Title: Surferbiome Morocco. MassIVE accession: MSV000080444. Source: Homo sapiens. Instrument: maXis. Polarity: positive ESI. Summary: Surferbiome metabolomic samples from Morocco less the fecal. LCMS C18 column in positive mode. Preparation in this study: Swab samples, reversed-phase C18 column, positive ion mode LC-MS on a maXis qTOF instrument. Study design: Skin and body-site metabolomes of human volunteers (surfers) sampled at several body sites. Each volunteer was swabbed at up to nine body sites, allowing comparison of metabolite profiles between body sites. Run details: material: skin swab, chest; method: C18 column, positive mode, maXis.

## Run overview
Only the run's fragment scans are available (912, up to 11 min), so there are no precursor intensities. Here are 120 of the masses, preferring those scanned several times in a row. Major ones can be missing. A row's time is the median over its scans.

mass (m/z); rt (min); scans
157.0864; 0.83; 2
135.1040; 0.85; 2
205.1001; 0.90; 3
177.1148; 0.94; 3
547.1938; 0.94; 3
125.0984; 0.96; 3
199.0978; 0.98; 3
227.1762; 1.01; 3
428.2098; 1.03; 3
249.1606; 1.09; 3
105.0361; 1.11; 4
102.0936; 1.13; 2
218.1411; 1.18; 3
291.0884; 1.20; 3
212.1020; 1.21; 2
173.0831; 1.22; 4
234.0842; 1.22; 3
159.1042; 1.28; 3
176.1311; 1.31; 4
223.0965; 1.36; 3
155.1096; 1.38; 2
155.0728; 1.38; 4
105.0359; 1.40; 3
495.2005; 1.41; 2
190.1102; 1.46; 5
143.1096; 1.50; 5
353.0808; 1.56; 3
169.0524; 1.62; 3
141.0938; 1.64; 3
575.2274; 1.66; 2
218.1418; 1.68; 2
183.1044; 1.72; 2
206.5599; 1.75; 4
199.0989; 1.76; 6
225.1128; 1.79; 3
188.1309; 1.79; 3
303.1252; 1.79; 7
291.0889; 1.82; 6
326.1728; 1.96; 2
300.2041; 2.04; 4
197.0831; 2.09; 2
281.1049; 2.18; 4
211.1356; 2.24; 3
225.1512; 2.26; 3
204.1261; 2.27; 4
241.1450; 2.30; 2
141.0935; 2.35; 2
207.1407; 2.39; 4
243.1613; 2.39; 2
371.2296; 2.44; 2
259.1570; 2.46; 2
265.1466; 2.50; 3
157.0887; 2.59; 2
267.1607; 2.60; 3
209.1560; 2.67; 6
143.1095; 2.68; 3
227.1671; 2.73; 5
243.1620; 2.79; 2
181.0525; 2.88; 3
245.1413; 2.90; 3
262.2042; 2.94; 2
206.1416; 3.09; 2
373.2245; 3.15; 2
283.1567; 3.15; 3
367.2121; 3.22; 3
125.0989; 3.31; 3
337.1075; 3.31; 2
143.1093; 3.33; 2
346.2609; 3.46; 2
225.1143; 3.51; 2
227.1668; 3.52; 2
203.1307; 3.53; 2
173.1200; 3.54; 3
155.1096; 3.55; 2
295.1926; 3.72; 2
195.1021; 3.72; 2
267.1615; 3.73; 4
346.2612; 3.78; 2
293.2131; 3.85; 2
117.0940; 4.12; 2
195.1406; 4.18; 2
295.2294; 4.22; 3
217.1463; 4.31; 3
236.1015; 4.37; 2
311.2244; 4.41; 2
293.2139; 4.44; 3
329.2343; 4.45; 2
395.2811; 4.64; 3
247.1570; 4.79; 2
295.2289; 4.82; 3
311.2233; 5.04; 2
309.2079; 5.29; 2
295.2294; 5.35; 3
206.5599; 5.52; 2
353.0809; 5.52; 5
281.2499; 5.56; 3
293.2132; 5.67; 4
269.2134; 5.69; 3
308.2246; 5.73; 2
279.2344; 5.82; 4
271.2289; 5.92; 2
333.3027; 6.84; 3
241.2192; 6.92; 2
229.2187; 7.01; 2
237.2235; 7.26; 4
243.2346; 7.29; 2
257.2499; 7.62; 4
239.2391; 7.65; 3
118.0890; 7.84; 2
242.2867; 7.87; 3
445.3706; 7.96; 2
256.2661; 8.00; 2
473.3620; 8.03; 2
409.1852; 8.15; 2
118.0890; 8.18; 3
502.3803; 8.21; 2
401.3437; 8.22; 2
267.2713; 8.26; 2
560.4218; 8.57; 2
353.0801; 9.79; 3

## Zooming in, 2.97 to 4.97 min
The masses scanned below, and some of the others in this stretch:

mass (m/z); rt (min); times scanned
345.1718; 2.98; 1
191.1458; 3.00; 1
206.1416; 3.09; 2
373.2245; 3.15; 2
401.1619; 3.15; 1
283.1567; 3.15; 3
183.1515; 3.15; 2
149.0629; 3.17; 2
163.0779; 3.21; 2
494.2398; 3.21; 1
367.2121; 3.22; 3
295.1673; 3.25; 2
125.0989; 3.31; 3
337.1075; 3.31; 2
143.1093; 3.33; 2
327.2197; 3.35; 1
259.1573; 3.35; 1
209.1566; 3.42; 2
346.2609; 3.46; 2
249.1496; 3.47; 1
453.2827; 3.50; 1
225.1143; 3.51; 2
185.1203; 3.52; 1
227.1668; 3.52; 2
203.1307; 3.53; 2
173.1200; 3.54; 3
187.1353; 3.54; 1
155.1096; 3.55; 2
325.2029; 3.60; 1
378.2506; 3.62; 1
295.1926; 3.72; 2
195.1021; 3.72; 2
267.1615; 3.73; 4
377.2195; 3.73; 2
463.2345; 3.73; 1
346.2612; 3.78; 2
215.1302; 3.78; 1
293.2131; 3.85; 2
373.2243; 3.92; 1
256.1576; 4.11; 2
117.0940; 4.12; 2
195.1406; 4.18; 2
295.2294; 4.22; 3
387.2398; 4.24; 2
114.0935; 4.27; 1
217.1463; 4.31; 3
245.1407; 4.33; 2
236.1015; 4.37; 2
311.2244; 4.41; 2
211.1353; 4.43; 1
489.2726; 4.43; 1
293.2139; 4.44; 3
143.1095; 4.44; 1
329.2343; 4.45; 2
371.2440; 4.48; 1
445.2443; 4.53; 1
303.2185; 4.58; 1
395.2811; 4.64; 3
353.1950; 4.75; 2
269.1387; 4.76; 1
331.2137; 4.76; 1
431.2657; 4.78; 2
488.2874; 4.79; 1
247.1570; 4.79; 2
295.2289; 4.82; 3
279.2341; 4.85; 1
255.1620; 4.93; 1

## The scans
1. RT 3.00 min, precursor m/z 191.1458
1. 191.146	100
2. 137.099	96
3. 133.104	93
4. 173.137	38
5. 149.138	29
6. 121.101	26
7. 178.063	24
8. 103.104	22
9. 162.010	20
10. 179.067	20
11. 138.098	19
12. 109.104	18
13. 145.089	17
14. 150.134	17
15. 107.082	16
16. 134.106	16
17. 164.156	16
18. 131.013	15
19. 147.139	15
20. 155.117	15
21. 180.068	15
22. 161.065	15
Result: Best ion formula, uncertain: C13H19O+. A better scan would help confirm this. Some main peaks are unassigned, so the spectrum may be mixed.

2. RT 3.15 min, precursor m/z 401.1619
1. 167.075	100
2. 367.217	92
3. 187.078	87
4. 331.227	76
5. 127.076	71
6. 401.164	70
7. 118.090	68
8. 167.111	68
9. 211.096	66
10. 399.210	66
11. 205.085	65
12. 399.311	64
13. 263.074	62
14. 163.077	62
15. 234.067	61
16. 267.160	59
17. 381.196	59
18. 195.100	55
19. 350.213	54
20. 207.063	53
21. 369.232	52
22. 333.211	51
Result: Best ion formula, uncertain: C22H25O7+. A better scan would help confirm this. Some main peaks are unassigned, so the spectrum may be mixed.

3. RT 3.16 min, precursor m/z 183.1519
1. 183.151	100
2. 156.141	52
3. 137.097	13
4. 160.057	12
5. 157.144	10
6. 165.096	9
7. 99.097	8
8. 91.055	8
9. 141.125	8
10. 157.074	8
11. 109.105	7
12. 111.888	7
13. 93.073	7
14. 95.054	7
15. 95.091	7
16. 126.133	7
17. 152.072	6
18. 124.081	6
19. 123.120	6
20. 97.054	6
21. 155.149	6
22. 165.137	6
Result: Ion formula C10H19N2O+; adduct and structure open. A better scan would help confirm this.

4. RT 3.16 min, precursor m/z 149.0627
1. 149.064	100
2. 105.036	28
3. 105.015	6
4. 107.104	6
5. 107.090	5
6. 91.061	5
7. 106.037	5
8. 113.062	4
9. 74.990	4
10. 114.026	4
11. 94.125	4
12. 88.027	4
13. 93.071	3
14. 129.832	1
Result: Mass differences fit H2O + NH3 to 114.026. Low-mass fragments fit 93.071 C7H9+.

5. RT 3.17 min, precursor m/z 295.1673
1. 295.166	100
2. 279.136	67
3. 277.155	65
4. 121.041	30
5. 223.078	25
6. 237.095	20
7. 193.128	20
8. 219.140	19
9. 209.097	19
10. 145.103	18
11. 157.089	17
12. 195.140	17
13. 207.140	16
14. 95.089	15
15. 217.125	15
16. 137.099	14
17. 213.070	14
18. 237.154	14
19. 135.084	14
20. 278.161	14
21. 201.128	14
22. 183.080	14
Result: Best ion formula, uncertain: C15H23N2O4+. This spectrum alone may not be enough to confirm it.

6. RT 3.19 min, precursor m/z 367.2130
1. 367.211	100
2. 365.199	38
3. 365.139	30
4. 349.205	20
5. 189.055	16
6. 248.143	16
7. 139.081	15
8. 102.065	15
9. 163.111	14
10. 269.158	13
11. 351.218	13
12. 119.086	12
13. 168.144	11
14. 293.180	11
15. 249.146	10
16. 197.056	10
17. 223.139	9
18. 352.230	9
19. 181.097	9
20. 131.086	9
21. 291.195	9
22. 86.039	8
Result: Best ion formula, uncertain: C18H32NaO6+. This ion alone may not settle the call.

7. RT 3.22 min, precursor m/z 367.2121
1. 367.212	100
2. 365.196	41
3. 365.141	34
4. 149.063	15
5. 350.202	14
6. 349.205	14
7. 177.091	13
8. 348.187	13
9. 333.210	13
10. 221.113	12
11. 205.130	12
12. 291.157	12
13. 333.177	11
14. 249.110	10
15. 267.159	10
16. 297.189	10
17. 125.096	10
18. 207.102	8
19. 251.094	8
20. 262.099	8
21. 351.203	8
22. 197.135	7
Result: Best ion formula, uncertain: C18H32NaO6+. This ion alone may not settle the call.

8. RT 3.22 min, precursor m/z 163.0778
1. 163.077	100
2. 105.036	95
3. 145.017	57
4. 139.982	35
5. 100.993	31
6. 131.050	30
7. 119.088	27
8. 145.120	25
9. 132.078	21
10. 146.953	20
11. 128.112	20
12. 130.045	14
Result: Best ion formula, uncertain: C10H11O2+. A better scan would help confirm this.

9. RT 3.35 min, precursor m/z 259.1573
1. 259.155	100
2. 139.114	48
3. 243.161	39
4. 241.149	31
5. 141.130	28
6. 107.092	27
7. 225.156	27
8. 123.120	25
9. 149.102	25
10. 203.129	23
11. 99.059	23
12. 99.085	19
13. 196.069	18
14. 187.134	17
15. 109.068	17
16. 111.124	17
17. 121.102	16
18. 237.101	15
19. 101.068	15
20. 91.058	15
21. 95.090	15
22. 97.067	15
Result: Ranked ion formulas (unconfirmed): C14H19N4O+, score 0.46. Mass differences fit H2O to 241.149. Low-mass fragments fit 141.130 C9H17O+, 121.102 C9H13+.

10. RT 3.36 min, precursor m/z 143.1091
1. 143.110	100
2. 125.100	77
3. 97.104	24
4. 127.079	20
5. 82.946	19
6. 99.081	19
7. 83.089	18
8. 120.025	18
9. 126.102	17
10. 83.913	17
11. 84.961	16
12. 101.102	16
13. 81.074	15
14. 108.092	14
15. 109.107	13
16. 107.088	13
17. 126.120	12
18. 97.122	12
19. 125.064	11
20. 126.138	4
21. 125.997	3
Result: Mass differences fit 2 H2O to 107.088, CH2O2 to 97.104. Low-mass fragments fit 97.104 C7H13+.

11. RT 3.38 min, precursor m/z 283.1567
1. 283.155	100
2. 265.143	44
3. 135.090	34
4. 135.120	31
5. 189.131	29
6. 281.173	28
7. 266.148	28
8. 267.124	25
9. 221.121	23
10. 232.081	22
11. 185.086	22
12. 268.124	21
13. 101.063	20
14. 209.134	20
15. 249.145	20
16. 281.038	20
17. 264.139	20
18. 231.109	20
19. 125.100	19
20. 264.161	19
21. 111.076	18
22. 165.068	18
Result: Best ion formula, uncertain: C15H23O5+. A better scan would help confirm this. Some main peaks are unassigned, so the spectrum may be mixed.

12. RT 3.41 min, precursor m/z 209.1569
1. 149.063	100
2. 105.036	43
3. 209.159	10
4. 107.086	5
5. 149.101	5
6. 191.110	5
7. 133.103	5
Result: Ion formula C13H21O2+; adduct and structure open. A better scan would help confirm this. Some main peaks are unassigned, so the spectrum may be mixed.

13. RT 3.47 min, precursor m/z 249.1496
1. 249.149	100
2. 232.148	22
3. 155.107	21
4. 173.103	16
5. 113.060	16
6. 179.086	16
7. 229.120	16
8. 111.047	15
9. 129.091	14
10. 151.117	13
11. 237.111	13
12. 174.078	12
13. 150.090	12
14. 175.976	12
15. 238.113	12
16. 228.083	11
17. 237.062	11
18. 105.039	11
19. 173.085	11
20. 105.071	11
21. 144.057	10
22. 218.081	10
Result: Best ion formula, uncertain: C15H21O3+.

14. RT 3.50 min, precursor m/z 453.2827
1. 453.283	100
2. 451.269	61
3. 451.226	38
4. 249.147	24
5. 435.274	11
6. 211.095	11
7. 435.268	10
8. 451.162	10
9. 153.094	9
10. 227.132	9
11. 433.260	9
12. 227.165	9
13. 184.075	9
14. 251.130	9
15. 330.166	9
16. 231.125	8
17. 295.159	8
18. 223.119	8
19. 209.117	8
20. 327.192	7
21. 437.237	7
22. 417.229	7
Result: Mass differences fit H2O to 435.274.

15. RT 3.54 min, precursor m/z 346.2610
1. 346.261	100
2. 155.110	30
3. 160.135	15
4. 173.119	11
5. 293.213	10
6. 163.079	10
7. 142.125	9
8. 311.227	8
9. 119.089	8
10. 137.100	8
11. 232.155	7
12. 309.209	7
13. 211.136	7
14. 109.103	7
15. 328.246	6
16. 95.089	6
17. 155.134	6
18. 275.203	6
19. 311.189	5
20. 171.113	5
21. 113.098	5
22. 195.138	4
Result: Ion formula C18H36NO5+; adduct and structure open.

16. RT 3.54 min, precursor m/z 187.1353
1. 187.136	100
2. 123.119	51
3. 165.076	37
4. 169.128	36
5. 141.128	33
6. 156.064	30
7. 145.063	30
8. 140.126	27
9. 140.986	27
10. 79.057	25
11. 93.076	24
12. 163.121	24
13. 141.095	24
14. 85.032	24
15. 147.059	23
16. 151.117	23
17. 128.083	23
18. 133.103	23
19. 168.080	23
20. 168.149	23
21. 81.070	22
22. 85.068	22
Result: Best ion formula, uncertain: C10H19O3+. Some main peaks are unassigned, so the spectrum may be mixed.

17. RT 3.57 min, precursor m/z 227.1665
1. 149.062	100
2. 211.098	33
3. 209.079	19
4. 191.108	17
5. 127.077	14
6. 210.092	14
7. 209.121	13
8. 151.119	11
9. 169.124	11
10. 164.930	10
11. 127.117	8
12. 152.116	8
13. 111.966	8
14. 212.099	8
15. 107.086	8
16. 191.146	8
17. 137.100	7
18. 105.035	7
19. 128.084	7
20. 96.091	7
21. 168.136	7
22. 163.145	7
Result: Best ion formula, uncertain: C13H23O3+. A better scan would help confirm this. Some main peaks are unassigned, so the spectrum may be mixed.

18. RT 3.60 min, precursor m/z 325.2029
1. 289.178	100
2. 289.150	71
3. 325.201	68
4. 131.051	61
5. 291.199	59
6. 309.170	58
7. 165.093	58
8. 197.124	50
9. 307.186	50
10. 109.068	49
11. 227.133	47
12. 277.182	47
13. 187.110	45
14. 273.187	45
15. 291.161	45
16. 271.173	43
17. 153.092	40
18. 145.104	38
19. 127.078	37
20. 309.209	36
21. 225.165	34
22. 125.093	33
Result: Best ion formula, uncertain: C18H29O5+. This spectrum alone may not be enough to confirm it.

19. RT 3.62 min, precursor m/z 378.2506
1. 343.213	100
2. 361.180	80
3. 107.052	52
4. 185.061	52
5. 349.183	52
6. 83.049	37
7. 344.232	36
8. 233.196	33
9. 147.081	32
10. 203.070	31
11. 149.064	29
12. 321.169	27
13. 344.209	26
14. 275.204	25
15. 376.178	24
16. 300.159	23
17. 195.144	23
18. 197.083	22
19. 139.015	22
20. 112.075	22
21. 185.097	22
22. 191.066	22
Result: Mass differences fit H2O + NH3 to 343.213.

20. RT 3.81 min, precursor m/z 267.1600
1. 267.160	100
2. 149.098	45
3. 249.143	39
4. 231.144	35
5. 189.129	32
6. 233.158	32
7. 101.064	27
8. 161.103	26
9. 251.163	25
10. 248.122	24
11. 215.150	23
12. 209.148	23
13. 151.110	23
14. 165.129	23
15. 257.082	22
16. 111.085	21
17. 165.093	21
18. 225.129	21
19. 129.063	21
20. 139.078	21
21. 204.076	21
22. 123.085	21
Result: Best ion formula, uncertain: C15H23O4+. Some main peaks are unassigned, so the spectrum may be mixed.

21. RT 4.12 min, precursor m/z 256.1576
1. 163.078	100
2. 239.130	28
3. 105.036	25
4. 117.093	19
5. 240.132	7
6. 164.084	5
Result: Ion C13H22NO4+, likely [M+NH4]+ of C13H18O4; structure open. Class: Benzene and substituted derivatives.
Possible structures for C13H18O4 [M+NH4]+ (probability): 1-(2-hydroxypropoxy)propan-2-yl benzoate, CC(O)COCC(C)OC(=O)c1ccccc1, p=0.28; 1-(1-hydroxypropan-2-yloxy)propan-2-yl benzoate, CC(CO)OCC(C)OC(=O)c1ccccc1, p=0.09; 2-(2-hydroxypropoxy)propyl benzoate, CC(O)COC(C)COC(=O)c1ccccc1, p=0.07; 2-(1-hydroxypropan-2-yloxy)propyl benzoate, CC(CO)OC(C)COC(=O)c1ccccc1, p=0.03; none of these, p=0.53

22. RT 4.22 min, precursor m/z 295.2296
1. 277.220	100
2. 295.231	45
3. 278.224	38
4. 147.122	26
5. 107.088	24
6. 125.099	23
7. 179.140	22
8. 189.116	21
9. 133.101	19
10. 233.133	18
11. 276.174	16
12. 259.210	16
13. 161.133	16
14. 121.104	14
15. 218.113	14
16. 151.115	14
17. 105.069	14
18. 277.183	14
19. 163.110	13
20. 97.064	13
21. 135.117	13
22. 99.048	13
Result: Ion formula C18H31O3+; adduct and structure open.

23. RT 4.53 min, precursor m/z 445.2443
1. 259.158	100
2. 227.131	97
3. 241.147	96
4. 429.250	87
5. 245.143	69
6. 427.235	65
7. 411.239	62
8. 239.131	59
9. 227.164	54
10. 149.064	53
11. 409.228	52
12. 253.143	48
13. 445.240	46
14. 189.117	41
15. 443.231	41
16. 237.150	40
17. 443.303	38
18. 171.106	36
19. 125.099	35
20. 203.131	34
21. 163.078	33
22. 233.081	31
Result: Mass differences fit H2O to 427.235. Low-mass fragments fit 125.099 C8H13O+.

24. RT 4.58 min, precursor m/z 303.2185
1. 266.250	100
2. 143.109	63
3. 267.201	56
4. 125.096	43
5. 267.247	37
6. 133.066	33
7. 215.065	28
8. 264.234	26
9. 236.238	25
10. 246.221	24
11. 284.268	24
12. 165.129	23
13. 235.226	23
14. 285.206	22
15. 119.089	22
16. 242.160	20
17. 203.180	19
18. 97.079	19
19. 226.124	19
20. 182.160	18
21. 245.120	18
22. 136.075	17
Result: Best ion formula, uncertain: C16H31O5+. Some main peaks are unassigned, so the spectrum may be mixed.

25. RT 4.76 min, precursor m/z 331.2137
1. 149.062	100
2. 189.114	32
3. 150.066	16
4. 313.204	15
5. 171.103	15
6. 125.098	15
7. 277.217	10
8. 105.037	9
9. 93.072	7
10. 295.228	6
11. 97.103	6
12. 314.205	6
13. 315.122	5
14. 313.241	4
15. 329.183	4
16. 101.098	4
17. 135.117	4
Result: Best ion formula, uncertain: C17H31O6+.
Possible structures for C17H30O6 [M+H]+ (probability): O=C(O)CCCCCCCOC(=O)CCCCCCCC(=O)O (in silico), p=0.10; none of these, p=0.90

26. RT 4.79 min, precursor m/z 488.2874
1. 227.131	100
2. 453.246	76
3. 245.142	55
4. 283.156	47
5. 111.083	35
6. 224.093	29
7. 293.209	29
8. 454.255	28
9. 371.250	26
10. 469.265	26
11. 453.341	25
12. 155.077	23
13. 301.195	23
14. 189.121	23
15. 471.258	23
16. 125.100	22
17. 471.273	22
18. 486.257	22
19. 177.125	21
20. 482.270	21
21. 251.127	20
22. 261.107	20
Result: Mass differences fit NH3 to 471.258.

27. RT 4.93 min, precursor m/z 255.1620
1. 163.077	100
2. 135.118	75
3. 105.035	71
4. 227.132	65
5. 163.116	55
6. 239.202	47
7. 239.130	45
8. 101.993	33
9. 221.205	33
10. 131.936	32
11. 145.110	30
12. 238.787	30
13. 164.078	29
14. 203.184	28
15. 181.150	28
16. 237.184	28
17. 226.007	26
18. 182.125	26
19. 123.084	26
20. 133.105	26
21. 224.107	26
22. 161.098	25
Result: Best ion formula, uncertain: C14H23O4+. This spectrum alone may not be enough to confirm it. Some main peaks are unassigned, so the spectrum may be mixed.

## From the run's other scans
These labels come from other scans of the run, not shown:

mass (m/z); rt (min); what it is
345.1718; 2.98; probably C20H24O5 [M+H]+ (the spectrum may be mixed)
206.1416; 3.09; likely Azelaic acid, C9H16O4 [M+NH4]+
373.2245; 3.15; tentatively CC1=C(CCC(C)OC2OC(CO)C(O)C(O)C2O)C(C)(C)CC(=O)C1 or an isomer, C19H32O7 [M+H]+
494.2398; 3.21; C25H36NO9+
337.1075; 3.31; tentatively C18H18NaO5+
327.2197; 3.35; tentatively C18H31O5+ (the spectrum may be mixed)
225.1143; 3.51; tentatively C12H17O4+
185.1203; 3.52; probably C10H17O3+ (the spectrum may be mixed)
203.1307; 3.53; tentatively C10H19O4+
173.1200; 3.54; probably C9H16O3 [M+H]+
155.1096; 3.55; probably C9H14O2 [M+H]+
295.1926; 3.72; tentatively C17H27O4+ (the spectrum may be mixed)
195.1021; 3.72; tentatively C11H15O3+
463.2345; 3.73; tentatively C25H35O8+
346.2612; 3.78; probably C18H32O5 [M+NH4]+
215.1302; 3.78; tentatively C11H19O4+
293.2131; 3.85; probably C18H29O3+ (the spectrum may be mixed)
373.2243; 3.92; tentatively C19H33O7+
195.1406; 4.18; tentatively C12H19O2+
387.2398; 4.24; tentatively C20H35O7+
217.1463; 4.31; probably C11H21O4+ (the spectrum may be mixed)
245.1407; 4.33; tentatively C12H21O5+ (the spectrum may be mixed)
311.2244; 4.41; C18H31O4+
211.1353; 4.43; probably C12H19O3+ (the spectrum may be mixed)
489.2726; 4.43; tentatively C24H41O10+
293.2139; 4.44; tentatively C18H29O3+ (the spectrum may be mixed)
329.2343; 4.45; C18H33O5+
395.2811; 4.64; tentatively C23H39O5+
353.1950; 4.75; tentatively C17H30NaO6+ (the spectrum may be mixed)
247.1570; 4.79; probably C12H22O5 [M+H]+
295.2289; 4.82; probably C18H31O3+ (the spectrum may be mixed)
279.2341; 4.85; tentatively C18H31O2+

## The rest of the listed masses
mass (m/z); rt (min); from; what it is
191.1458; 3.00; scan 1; tentatively C13H19O+ (the spectrum may be mixed)
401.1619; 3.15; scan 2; tentatively C22H25O7+ (the spectrum may be mixed)
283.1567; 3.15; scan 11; tentatively C15H23O5+ (the spectrum may be mixed)
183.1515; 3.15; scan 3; probably C10H19N2O+
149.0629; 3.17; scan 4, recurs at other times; unlabelled (perhaps background, or a peak's tail)
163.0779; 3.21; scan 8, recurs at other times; tentatively C10H11O2+ (perhaps background, or a peak's tail)
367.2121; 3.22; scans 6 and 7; tentatively C18H32NaO6+
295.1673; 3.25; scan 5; tentatively C15H23N2O4+
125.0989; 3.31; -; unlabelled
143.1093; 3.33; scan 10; unlabelled
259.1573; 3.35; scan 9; unlabelled
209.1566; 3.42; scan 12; probably C13H21O2+ (the spectrum may be mixed)
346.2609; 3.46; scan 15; C18H36NO5+
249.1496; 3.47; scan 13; tentatively C15H21O3+
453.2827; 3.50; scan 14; unlabelled
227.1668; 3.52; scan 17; tentatively C13H23O3+ (the spectrum may be mixed)
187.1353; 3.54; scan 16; tentatively C10H19O3+ (the spectrum may be mixed)
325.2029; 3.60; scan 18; tentatively C18H29O5+
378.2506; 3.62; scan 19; unlabelled
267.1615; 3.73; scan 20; tentatively C15H23O4+ (the spectrum may be mixed)
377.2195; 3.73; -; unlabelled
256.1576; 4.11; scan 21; probably C13H18O4 [M+NH4]+
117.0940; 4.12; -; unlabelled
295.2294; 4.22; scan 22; C18H31O3+
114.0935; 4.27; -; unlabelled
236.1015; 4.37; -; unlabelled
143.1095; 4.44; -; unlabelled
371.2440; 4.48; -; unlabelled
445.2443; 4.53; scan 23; unlabelled
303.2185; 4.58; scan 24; tentatively C16H31O5+ (the spectrum may be mixed)
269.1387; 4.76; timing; probably [M+Na]+ of the molecule that gives 247.1570 (C12H22O5)
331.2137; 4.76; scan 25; tentatively C17H31O6+
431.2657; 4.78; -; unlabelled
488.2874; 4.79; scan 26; unlabelled
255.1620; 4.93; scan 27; tentatively C14H23O4+ (the spectrum may be mixed)

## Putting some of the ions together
- At 4.79 min, 2 masses probably come from one molecule, C12H22O5: 247.1570 [M+H]+ and 269.1387 [M+Na]+.